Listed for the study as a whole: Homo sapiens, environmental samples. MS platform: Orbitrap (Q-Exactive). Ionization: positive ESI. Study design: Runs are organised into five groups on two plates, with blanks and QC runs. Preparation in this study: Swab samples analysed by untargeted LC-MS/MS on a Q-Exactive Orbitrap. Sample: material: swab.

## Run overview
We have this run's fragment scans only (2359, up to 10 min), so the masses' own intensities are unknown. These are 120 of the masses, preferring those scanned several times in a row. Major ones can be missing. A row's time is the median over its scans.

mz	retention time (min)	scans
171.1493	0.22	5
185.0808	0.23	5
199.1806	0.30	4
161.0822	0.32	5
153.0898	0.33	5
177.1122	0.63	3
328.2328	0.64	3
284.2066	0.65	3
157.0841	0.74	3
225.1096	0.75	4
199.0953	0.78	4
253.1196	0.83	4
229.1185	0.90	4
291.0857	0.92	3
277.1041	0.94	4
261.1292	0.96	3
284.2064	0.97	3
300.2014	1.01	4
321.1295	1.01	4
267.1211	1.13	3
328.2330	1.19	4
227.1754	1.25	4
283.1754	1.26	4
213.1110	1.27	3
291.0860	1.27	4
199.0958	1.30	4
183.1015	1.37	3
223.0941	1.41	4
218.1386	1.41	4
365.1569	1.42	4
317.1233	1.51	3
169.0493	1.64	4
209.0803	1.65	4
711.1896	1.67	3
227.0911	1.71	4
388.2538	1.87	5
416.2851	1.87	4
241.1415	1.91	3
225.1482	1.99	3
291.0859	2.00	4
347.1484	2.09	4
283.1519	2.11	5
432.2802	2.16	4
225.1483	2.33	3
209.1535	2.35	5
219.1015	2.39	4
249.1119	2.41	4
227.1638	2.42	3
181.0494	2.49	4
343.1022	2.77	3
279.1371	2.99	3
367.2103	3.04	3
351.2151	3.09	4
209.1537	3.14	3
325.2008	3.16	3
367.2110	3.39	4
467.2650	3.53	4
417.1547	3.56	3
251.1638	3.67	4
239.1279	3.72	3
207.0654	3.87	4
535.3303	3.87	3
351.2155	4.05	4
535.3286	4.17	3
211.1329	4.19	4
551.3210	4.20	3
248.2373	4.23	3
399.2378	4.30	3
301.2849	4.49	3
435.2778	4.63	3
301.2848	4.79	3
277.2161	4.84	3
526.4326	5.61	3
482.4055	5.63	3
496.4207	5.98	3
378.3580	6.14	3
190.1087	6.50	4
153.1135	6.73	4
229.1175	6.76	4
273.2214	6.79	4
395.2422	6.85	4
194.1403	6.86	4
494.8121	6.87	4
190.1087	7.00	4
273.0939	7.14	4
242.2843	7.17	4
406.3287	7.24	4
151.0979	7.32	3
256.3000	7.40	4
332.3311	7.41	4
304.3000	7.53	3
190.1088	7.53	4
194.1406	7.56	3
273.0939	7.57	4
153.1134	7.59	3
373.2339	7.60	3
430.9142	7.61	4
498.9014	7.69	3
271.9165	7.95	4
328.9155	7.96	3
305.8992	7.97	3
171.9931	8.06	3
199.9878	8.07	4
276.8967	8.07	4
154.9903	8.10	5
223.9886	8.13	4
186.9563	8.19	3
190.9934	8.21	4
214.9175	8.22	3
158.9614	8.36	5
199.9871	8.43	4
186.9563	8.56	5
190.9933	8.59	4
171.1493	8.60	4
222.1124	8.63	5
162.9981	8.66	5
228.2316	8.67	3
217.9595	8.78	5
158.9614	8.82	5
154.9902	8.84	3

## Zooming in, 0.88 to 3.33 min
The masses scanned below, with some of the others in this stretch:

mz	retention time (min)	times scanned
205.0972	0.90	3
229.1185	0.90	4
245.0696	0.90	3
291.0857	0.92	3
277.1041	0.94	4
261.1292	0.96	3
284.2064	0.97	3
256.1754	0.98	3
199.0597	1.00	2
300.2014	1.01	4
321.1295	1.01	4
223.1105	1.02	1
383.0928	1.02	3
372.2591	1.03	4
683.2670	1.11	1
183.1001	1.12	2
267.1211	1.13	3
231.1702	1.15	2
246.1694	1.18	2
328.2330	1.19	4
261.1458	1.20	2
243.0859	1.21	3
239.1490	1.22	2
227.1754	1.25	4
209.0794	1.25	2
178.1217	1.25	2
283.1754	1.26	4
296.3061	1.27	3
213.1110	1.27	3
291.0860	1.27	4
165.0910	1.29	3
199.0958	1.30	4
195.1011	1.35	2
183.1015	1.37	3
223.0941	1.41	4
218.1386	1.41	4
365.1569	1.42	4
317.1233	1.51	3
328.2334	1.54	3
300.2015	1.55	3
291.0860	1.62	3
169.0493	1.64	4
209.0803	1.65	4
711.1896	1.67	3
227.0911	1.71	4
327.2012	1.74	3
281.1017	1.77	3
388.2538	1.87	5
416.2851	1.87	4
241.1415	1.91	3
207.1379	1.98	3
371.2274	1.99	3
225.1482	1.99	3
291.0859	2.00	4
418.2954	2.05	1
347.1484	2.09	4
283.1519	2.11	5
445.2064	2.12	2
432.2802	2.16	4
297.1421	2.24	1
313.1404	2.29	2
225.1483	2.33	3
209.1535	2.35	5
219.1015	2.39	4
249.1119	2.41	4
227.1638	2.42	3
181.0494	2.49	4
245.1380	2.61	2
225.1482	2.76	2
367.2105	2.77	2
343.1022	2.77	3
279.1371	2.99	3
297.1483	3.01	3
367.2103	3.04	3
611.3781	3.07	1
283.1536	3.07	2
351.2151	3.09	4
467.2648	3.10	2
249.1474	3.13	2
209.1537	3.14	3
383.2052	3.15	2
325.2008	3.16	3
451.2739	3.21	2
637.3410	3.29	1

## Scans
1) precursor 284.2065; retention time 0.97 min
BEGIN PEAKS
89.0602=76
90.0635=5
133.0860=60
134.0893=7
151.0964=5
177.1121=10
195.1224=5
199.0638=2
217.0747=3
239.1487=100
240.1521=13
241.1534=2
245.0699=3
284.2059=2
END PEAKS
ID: Tentatively 3,6,9,12,15-Pentaoxaheptadecan-1-ol, CCOCCOCCOCCOCCOCCO (C12H26O6, [M+NH4]+). (p = 0.55). Class: Organooxygen compounds.
Fragment ions: 89.0602: C4H9O2+ | 133.0860: C6H13O3+ | 151.0964: C6H15O4+ | 195.1224: C8H19O5+ | 239.1487: C10H23O6+ | 284.2059: precursor
Candidates for C12H26O6 [M+NH4]+, with the chance of each: 3,6,9,12,15-Pentaoxaheptadecan-1-ol, CCOCCOCCOCCOCCOCCO, p=0.55 | none of these, p=0.45

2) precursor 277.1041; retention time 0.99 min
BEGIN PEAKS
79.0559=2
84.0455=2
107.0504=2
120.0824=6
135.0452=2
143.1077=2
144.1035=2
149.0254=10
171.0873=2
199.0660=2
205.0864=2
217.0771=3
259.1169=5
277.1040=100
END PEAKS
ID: Low-mass fragments fit 171.0873 C6H11N4O2+.

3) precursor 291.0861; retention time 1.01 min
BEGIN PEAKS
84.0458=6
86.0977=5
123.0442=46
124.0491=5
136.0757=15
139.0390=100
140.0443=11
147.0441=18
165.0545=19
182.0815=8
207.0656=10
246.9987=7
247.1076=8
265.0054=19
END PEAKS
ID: [M+H]+ of C15H14O6, probably epicatechin, Oc1cc(O)c2c(c1)OC(c1ccc(O)c(O)c1)C(O)C2. (p = 0.86). Class: Flavonoids.
Fragment ions: 123.0442: C7H7O2+ | 139.0390: C7H7O3+ | 147.0441: C9H7O2+ | 165.0545: C9H9O3+ | 207.0656: C11H11O4+
Candidates for C15H14O6 [M+H]+, with the chance of each: epicatechin, Oc1cc(O)c2c(c1)OC(c1ccc(O)c(O)c1)C(O)C2, p=0.86 | none of these, p=0.14

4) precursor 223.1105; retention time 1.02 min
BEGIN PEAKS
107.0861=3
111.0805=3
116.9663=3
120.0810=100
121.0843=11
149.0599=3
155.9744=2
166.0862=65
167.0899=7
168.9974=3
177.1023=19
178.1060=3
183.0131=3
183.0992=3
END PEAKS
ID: [M+H]+ of C11H14N2O3; a weak lead is Glycyl-phenylalanine, NCC(=O)NC(Cc1ccccc1)C(=O)O or something close to it. (p = 0.52).
Fragment ions: 120.0810: C8H10N+ | 166.0862: C9H12NO2+ | 177.1023: C10H13N2O+
Candidates for C11H14N2O3 [M+H]+, with the chance of each: Glycyl-phenylalanine, NCC(=O)NC(Cc1ccccc1)C(=O)O, p=0.11 | none of these, p=0.89

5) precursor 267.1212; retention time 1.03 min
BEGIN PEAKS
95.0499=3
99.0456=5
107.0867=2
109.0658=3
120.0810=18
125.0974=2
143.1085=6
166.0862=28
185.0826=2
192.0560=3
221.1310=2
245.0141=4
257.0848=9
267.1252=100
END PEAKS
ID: Low-mass fragments fit 120.0810 C8H10N+. Commonly read as 120.0810 (phenylalanine immonium), though other structures fit.

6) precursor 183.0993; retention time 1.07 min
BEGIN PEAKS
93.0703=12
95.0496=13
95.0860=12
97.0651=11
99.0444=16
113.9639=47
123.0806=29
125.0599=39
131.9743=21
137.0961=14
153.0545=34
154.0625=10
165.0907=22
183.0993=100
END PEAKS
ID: Low-mass fragments fit 125.0599 C7H9O2+.

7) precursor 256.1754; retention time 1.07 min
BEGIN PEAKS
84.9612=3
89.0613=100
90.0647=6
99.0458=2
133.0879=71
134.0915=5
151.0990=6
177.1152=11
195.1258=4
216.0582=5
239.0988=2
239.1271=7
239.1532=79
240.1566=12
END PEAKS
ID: The ion is C10H26NO6+. Another ion of the same compound would help confirm this. Much of the strong signal is not assigned to this ion.

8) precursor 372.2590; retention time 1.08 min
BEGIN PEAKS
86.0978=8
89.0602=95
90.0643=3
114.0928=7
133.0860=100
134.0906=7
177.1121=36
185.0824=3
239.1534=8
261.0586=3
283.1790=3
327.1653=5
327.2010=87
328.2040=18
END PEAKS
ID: C16H38NO8+; most likely C16H34O8 as [M+NH4]+. No structure assigned. (p = 0.87). Class: Organooxygen compounds.
Fragment ions: 89.0602: C4H9O2+ | 133.0860: C6H13O3+ | 177.1121: C8H17O4+ | 327.2010: C14H31O8+

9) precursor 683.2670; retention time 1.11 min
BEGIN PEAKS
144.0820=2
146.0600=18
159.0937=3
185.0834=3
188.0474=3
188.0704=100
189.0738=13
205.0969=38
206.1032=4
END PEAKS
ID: No annotation.

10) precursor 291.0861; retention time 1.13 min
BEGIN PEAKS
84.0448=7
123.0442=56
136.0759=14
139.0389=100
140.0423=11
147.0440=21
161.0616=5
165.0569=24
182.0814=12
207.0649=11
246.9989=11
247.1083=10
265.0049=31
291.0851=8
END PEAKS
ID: [M+H]+ of C15H14O6, probably epicatechin, Oc1cc(O)c2c(c1)OC(c1ccc(O)c(O)c1)C(O)C2. (p = 0.87). Class: Flavonoids.
Fragment ions: 123.0442: C7H7O2+ | 139.0389: C7H7O3+ | 147.0440: C9H7O2+ | 207.0649: C11H11O4+ | 291.0851: precursor
Candidates for C15H14O6 [M+H]+, with the chance of each: epicatechin, Oc1cc(O)c2c(c1)OC(c1ccc(O)c(O)c1)C(O)C2, p=0.87 | none of these, p=0.13

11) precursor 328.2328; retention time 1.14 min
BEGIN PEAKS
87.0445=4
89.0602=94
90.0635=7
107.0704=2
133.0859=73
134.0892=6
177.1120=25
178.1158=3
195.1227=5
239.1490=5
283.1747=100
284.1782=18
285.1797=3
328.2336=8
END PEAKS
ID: Tentatively CCOCCOCCOCCOCCOCCOCCO (C14H30O7, [M+NH4]+). (p = 0.62). Class: Organooxygen compounds.
Fragment ions: 87.0445: C4H7O2+ | 89.0602: C4H9O2+ | 133.0859: C6H13O3+ | 177.1120: C8H17O4+ | 195.1227: C8H19O5+ | 239.1490: C10H23O6+ | 283.1747: C12H27O7+ | 328.2336: precursor
Candidates for C14H30O7 [M+NH4]+, with the chance of each: CCOCCOCCOCCOCCOCCOCCO, p=0.62 | none of these, p=0.38

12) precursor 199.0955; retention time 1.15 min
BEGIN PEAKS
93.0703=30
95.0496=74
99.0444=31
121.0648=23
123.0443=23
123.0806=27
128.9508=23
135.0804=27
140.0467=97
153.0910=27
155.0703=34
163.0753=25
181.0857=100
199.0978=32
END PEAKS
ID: C10H15O4+; most likely C10H14O4 as [M+H]+. No structure assigned. A better scan would help confirm this. (p = 0.73).
Fragment ions: 93.0703: C7H9+ | 95.0496: C6H7O+ | 99.0444: C5H7O2+ | 121.0648: C8H9O+ | 123.0443: C7H7O2+ | 135.0804: C9H11O+ | 140.0467: C7H8O3+• | 153.0910: C9H13O2+ | 155.0703: C8H11O3+ | 163.0753: C10H11O2+ | 181.0857: C10H13O3+ | 199.0978: precursor

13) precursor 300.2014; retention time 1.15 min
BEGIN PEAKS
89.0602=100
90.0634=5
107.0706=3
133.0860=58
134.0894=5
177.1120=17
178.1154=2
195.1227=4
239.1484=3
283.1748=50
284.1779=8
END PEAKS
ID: Best structure, with high confidence: Hexaethylene glycol, OCCOCCOCCOCCOCCOCCO (C12H26O7, [M+NH4]+). (p = 0.94). Class: Organooxygen compounds.
Fragment ions: 89.0602: C4H9O2+ (*CCOCCO) | 133.0860: C6H13O3+ (*CCOCCOCCO) | 195.1227: C8H19O5+ (*OCCOCCOCCOCCO) | 283.1748: C12H27O7+
Candidates for C12H26O7 [M+NH4]+, with the chance of each: Hexaethylene glycol, OCCOCCOCCOCCOCCOCCO, p=0.94 | none of these, p=0.06

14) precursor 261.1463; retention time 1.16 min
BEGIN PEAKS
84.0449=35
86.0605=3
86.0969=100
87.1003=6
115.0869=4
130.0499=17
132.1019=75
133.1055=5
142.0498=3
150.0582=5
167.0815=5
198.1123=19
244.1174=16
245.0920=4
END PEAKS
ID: [M+H]+ of C11H20N2O5; a weak lead is gamma-Glutamylleucine, CC(C)CC(NC(=O)CCC(N)C(=O)O)C(=O)O or something close to it. (p = 0.66).
Fragment ions: 84.0449: C4H6NO+ | 86.0969: C5H12N+ | 115.0869: C5H11N2O+ | 130.0499: C5H8NO3+ | 132.1019: C6H14NO2+ | 167.0815: C8H11N2O2+ | 198.1123: C10H16NO3+ | 244.1174: C11H18NO5+
Candidates for C11H20N2O5 [M+H]+, with the chance of each: gamma-Glutamylleucine, CC(C)CC(NC(=O)CCC(N)C(=O)O)C(=O)O, p=0.38 | gamma-Glu-Ile, CCC(C)C(NC(=O)CCC(N)C(=O)O)C(=O)O, p=0.11 | 2-[[(4S)-4-amino-4-carboxybutanoyl]amino]hexanoic acid, CCCCC(NC(=O)CCC(N)C(=O)O)C(=O)O, p=0.03 | none of these, p=0.48

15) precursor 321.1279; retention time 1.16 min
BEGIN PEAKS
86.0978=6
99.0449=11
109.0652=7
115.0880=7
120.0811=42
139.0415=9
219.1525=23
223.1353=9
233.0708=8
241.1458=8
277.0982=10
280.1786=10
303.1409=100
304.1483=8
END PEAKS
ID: Appears at about the same time as scan 13, and together they fit one molecule, C12H26O7, as [M+NH4]+ there and [M+K]+ here. Going by this scan only: Low-mass fragments fit 120.0811 C8H10N+, 109.0652 C7H9O+. Commonly read as 120.0811 (phenylalanine immonium), though other structures fit.

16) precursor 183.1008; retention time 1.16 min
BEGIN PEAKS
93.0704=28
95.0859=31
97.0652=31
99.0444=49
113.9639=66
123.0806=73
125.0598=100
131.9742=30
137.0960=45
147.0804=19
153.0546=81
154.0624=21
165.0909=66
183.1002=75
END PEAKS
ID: C10H15O3+; most likely C10H14O3 as [M+H]+. No structure assigned. (p = 0.90).
Fragment ions: 93.0704: C7H9+ | 95.0859: C7H11+ | 97.0652: C6H9O+ | 99.0444: C5H7O2+ | 125.0598: C7H9O2+ | 137.0960: C9H13O+ | 147.0804: C10H11O+ | 153.0546: C8H9O3+ | 154.0624: C8H10O3+• | 165.0909: C10H13O2+ | 183.1002: precursor

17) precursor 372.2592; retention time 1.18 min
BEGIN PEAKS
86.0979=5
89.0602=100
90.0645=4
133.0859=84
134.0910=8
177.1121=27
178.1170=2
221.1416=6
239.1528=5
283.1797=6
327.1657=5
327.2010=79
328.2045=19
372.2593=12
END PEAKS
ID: C16H38NO8+; most likely C16H34O8 as [M+NH4]+. No structure assigned. (p = 0.87). Class: Organooxygen compounds.
Fragment ions: 89.0602: C4H9O2+ | 133.0859: C6H13O3+ | 177.1121: C8H17O4+ | 327.2010: C14H31O8+ | 372.2593: precursor

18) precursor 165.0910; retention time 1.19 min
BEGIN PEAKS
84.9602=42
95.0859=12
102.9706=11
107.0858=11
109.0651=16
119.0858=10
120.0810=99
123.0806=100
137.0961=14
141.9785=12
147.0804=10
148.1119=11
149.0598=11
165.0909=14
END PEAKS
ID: Precursor loses CO to 137.0961. Low-mass fragments fit 137.0961 C9H13O+, 120.0810 C8H10N+, 119.0858 C9H11+, 109.0651 C7H9O+, 107.0858 C8H11+, 95.0859 C7H11+. Commonly read as 120.0810 (phenylalanine immonium), though other structures fit.

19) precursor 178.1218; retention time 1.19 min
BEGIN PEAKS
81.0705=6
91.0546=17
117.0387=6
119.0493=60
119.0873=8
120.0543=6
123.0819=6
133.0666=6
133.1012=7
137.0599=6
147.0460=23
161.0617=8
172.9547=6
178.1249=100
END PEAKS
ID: Precursor loses CH3NO to 133.1012, C3H9N to 119.0493. Low-mass fragments fit 133.1012 C10H13+, 91.0546 C7H7+. Commonly read as 91.0546 (benzyl or tropylium), though other structures fit.

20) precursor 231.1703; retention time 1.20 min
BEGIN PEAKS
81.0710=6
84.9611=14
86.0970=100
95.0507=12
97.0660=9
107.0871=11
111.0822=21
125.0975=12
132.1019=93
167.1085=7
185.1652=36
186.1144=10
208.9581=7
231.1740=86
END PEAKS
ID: Precursor loses CH2O2 to 185.1652. Ranked ion formulas (unconfirmed): C11H23N2O3+, score 0.64. If right, neutral C11H22N2O3, [M+H]+. Assuming C11H23N2O3+: fragment formulas: 185.1652 C10H21N2O+, 132.1019 C6H14NO2+, 86.0970 C5H12N+.

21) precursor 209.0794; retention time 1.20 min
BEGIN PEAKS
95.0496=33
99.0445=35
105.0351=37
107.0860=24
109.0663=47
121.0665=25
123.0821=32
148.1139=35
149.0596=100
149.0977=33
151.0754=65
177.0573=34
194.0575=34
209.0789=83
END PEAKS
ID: Precursor loses C2H4O2 to 149.0596. Low-mass fragments fit 107.0860 C8H11+, 99.0445 C5H7O2+, 95.0496 C6H7O+.

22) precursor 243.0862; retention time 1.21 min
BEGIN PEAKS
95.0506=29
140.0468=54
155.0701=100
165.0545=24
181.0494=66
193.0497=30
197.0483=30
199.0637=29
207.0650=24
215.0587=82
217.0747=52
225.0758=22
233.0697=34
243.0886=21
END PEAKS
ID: Precursor loses H2O to 225.0758, 2 H2O to 207.0650. Low-mass fragments fit 155.0701 C8H11O3+.

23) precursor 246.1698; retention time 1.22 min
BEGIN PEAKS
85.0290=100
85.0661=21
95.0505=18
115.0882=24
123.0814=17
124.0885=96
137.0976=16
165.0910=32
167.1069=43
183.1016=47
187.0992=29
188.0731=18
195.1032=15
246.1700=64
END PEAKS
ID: Tentative composition C12H24NO4+. (p = 0.64).
Fragment ions: 85.0290: C4H5O2+ | 165.0910: C10H13O2+ | 167.1069: C10H15O2+ | 183.1016: C10H15O3+ | 246.1700: precursor

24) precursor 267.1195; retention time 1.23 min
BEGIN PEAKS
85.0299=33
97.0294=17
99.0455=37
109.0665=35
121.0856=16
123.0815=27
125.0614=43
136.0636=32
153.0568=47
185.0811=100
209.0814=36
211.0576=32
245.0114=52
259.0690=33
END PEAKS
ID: Precursor loses C4H8 to 211.0576. Low-mass fragments fit 121.0856 C5H13O3+.

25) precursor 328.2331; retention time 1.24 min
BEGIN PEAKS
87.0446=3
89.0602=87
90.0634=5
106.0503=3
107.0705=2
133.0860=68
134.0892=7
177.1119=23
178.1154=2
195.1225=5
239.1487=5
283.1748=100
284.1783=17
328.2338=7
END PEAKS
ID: Tentatively CCOCCOCCOCCOCCOCCOCCO (C14H30O7, [M+NH4]+). (p = 0.62). Class: Organooxygen compounds.
Fragment ions: 89.0602: C4H9O2+ | 133.0860: C6H13O3+ | 177.1119: C8H17O4+ | 195.1225: C8H19O5+ | 239.1487: C10H23O6+ | 283.1748: C12H27O7+ | 328.2338: precursor
Candidates for C14H30O7 [M+NH4]+, with the chance of each: CCOCCOCCOCCOCCOCCOCCO, p=0.62 | none of these, p=0.38

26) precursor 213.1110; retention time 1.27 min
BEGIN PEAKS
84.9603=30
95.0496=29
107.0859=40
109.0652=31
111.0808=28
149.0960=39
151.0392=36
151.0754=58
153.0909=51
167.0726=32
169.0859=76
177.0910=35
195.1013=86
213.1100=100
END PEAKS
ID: Precursor loses H2O to 195.1013, 2 H2O to 177.0910, C2H4O2 to 153.0909, CH2O2 + H2O to 149.0960. Low-mass fragments fit 149.0960 C10H13O+, 111.0808 C7H11O+, 109.0652 C7H9O+, 107.0859 C8H11+, 95.0496 C6H7O+.

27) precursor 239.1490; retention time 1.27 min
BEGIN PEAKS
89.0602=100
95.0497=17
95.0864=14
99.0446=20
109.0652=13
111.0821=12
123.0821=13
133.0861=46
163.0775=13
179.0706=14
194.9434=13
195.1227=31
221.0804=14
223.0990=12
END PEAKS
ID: [M+H]+ of C10H22O6; a weak lead is pentaethylene glycol, OCCOCCOCCOCCOCCO or something close to it. (p = 0.58).
Fragment ions: 89.0602: C4H9O2+ | 95.0497: C6H7O+ | 95.0864: C7H11+ | 99.0446: C5H7O2+ | 109.0652: C7H9O+ | 133.0861: C6H13O3+ | 195.1227: C8H19O5+
Candidates for C10H22O6 [M+H]+, with the chance of each: pentaethylene glycol, OCCOCCOCCOCCOCCO, p=0.43 | none of these, p=0.57

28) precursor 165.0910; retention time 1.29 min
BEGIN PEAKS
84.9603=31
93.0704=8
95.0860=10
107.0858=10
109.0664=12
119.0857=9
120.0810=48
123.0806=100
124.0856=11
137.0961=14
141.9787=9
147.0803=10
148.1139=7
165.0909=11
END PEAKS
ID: Precursor loses H2O to 147.0803, CO to 137.0961. Low-mass fragments fit 137.0961 C9H13O+, 120.0810 C8H10N+, 119.0857 C9H11+, 107.0858 C8H11+, 95.0860 C7H11+, 93.0704 C7H9+. Commonly read as 120.0810 (phenylalanine immonium), though other structures fit.

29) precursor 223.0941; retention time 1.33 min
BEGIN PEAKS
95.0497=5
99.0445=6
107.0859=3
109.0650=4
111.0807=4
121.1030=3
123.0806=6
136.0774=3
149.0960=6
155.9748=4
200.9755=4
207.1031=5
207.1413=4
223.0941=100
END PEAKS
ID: Low-mass fragments fit 111.0807 C7H11O+, 109.0650 C7H9O+, 107.0859 C8H11+, 99.0445 C5H7O2+, 95.0497 C6H7O+.

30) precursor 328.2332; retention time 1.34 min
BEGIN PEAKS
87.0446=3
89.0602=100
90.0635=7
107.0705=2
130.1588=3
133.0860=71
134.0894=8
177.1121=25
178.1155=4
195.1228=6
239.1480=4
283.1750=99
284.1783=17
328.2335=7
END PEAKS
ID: Tentatively CCOCCOCCOCCOCCOCCOCCO (C14H30O7, [M+NH4]+). (p = 0.62). Class: Organooxygen compounds.
Fragment ions: 89.0602: C4H9O2+ | 133.0860: C6H13O3+ | 177.1121: C8H17O4+ | 195.1228: C8H19O5+ | 239.1480: C10H23O6+ | 283.1750: C12H27O7+ | 328.2335: precursor
Candidates for C14H30O7 [M+NH4]+, with the chance of each: CCOCCOCCOCCOCCOCCOCCO, p=0.62 | none of these, p=0.38

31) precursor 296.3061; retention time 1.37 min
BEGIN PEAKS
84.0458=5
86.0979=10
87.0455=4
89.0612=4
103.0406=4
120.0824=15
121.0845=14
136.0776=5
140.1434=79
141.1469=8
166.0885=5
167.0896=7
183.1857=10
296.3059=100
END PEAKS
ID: Tentative composition C18H38N3+. (p = 0.57).
Fragment ions: 140.1434: C9H18N+ | 183.1857: C11H23N2+ | 296.3059: precursor

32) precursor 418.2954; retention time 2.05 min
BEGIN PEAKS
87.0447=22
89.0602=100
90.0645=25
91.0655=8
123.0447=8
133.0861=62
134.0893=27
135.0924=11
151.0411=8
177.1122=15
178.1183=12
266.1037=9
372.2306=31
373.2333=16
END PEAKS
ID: Low-mass fragments fit 133.0861 C6H13O3+, 123.0447 C7H7O2+, 89.0602 C4H9O2+, 87.0447 C4H7O2+. Commonly read as 133.0861 (polyethylene glycol unit), 89.0602 (polyethylene glycol unit), though other structures fit.

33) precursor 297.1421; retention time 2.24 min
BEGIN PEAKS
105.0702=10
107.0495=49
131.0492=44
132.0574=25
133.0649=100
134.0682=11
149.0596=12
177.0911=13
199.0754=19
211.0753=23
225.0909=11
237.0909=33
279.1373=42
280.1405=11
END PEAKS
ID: Low-mass fragments fit 105.0702 C8H9+.

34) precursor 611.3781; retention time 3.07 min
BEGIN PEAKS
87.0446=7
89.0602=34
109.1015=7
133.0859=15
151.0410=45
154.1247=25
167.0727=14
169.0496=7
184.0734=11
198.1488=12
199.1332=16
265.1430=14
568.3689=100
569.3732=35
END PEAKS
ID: Low-mass fragments fit 169.0496 C8H9O4+, 133.0859 C6H13O3+, 109.1015 C8H13+, 89.0602 C4H9O2+, 87.0446 C4H7O2+. Commonly read as 133.0859 (polyethylene glycol unit), 89.0602 (polyethylene glycol unit), though other structures fit.

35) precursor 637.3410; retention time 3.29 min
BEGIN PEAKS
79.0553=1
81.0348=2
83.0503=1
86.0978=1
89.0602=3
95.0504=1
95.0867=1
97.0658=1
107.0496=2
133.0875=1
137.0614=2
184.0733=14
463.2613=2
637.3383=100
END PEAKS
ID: Low-mass fragments fit 107.0496 C7H7O+, 89.0602 C4H9O2+. Commonly read as 89.0602 (polyethylene glycol unit), though other structures fit.

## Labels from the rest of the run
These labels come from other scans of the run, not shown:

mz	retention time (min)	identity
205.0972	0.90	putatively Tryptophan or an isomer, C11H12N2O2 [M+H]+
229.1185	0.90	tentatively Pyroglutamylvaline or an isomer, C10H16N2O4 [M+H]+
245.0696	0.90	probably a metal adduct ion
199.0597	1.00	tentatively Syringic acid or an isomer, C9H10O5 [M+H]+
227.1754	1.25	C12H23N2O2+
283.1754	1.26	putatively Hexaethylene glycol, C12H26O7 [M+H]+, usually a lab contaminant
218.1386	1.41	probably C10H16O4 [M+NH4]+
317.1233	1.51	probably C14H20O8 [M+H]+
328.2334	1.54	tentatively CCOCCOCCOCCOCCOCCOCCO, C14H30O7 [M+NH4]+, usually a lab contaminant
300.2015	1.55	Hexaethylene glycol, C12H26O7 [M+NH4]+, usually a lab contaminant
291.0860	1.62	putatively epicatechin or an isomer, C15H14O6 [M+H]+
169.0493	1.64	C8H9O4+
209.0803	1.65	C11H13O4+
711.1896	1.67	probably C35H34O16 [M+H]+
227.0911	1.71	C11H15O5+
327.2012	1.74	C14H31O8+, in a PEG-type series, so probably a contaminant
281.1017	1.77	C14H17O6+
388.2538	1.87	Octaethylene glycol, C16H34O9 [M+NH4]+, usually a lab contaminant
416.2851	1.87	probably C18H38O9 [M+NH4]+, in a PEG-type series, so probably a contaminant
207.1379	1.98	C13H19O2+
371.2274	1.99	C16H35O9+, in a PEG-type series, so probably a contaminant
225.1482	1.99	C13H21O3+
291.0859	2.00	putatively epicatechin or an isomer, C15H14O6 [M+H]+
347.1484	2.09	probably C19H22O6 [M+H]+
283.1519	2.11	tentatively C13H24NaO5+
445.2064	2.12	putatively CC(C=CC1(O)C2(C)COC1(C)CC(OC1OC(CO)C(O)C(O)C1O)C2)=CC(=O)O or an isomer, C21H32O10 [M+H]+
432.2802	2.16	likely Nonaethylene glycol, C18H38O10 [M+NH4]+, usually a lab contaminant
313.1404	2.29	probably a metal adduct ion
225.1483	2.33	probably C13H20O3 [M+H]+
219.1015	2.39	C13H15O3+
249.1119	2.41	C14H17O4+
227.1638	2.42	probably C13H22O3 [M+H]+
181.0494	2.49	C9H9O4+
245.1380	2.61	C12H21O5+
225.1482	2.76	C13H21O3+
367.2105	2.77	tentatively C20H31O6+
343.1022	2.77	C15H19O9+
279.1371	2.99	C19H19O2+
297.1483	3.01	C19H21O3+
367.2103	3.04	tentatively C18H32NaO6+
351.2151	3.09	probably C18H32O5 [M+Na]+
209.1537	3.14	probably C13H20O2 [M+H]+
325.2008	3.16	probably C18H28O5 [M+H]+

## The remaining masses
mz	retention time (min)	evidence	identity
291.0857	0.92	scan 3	likely epicatechin, C15H14O6 [M+H]+
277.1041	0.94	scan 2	unknown
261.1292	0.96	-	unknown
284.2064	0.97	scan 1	tentatively 3,6,9,12,15-Pentaoxaheptadecan-1-ol, C12H26O6 [M+NH4]+, usually a lab contaminant
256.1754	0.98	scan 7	probably C10H26NO6+ (the spectrum may be mixed)
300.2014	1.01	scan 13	Hexaethylene glycol, C12H26O7 [M+NH4]+, usually a lab contaminant
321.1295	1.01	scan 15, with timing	probably [M+K]+ of the molecule that gives 300.2014 (Hexaethylene glycol), usually a lab contaminant
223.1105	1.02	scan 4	tentatively Glycyl-phenylalanine or an isomer, C11H14N2O3 [M+H]+
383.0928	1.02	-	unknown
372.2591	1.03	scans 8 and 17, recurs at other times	probably C16H34O8 [M+NH4]+ (perhaps background, or a peak's tail)
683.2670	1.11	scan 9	unknown
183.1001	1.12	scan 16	probably C10H14O3 [M+H]+
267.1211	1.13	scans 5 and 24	unknown
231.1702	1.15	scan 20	unknown
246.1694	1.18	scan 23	tentatively C12H24NO4+
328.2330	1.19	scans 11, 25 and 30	tentatively CCOCCOCCOCCOCCOCCOCCO, C14H30O7 [M+NH4]+, usually a lab contaminant
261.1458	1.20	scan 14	tentatively gamma-Glutamylleucine or an isomer, C11H20N2O5 [M+H]+
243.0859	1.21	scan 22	unknown
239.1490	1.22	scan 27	tentatively pentaethylene glycol or an isomer, C10H22O6 [M+H]+, usually a lab contaminant
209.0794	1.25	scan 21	unknown
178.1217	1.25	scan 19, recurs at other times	unknown (perhaps background, or a peak's tail)
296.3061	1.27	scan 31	tentatively C18H38N3+
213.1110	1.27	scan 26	unknown
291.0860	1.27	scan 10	likely epicatechin, C15H14O6 [M+H]+
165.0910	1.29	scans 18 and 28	unknown
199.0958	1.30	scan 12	probably C10H14O4 [M+H]+
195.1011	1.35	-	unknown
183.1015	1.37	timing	probably [M+H-H2O]+ of the molecule that gives 218.1386 (C10H16O4)
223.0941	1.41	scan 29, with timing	probably [M+Na]+ of the molecule that gives 218.1386 (C10H16O4)
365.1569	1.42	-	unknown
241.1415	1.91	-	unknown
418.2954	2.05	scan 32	unknown
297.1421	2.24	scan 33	unknown
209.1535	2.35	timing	probably [M+H-H2O]+ of the molecule that gives 227.1638 (C13H22O3)
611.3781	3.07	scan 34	unknown
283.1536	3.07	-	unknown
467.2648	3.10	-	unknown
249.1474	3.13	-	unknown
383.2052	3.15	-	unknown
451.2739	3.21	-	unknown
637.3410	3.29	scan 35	unknown

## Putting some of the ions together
- At 1.01 min, 2 masses probably come from one molecule, Hexaethylene glycol (C12H26O7), usually a lab contaminant: 300.2014 [M+NH4]+ and 321.1295 [M+K]+.
- At 1.41 min, 3 masses probably come from one molecule, C10H16O4: 218.1386 [M+NH4]+, 223.0941 [M+Na]+ and 183.1015 [M+H-H2O]+.
- At 2.42 min, 2 masses probably come from one molecule, C13H22O3: 227.1638 [M+H]+ and 209.1535 [M+H-H2O]+.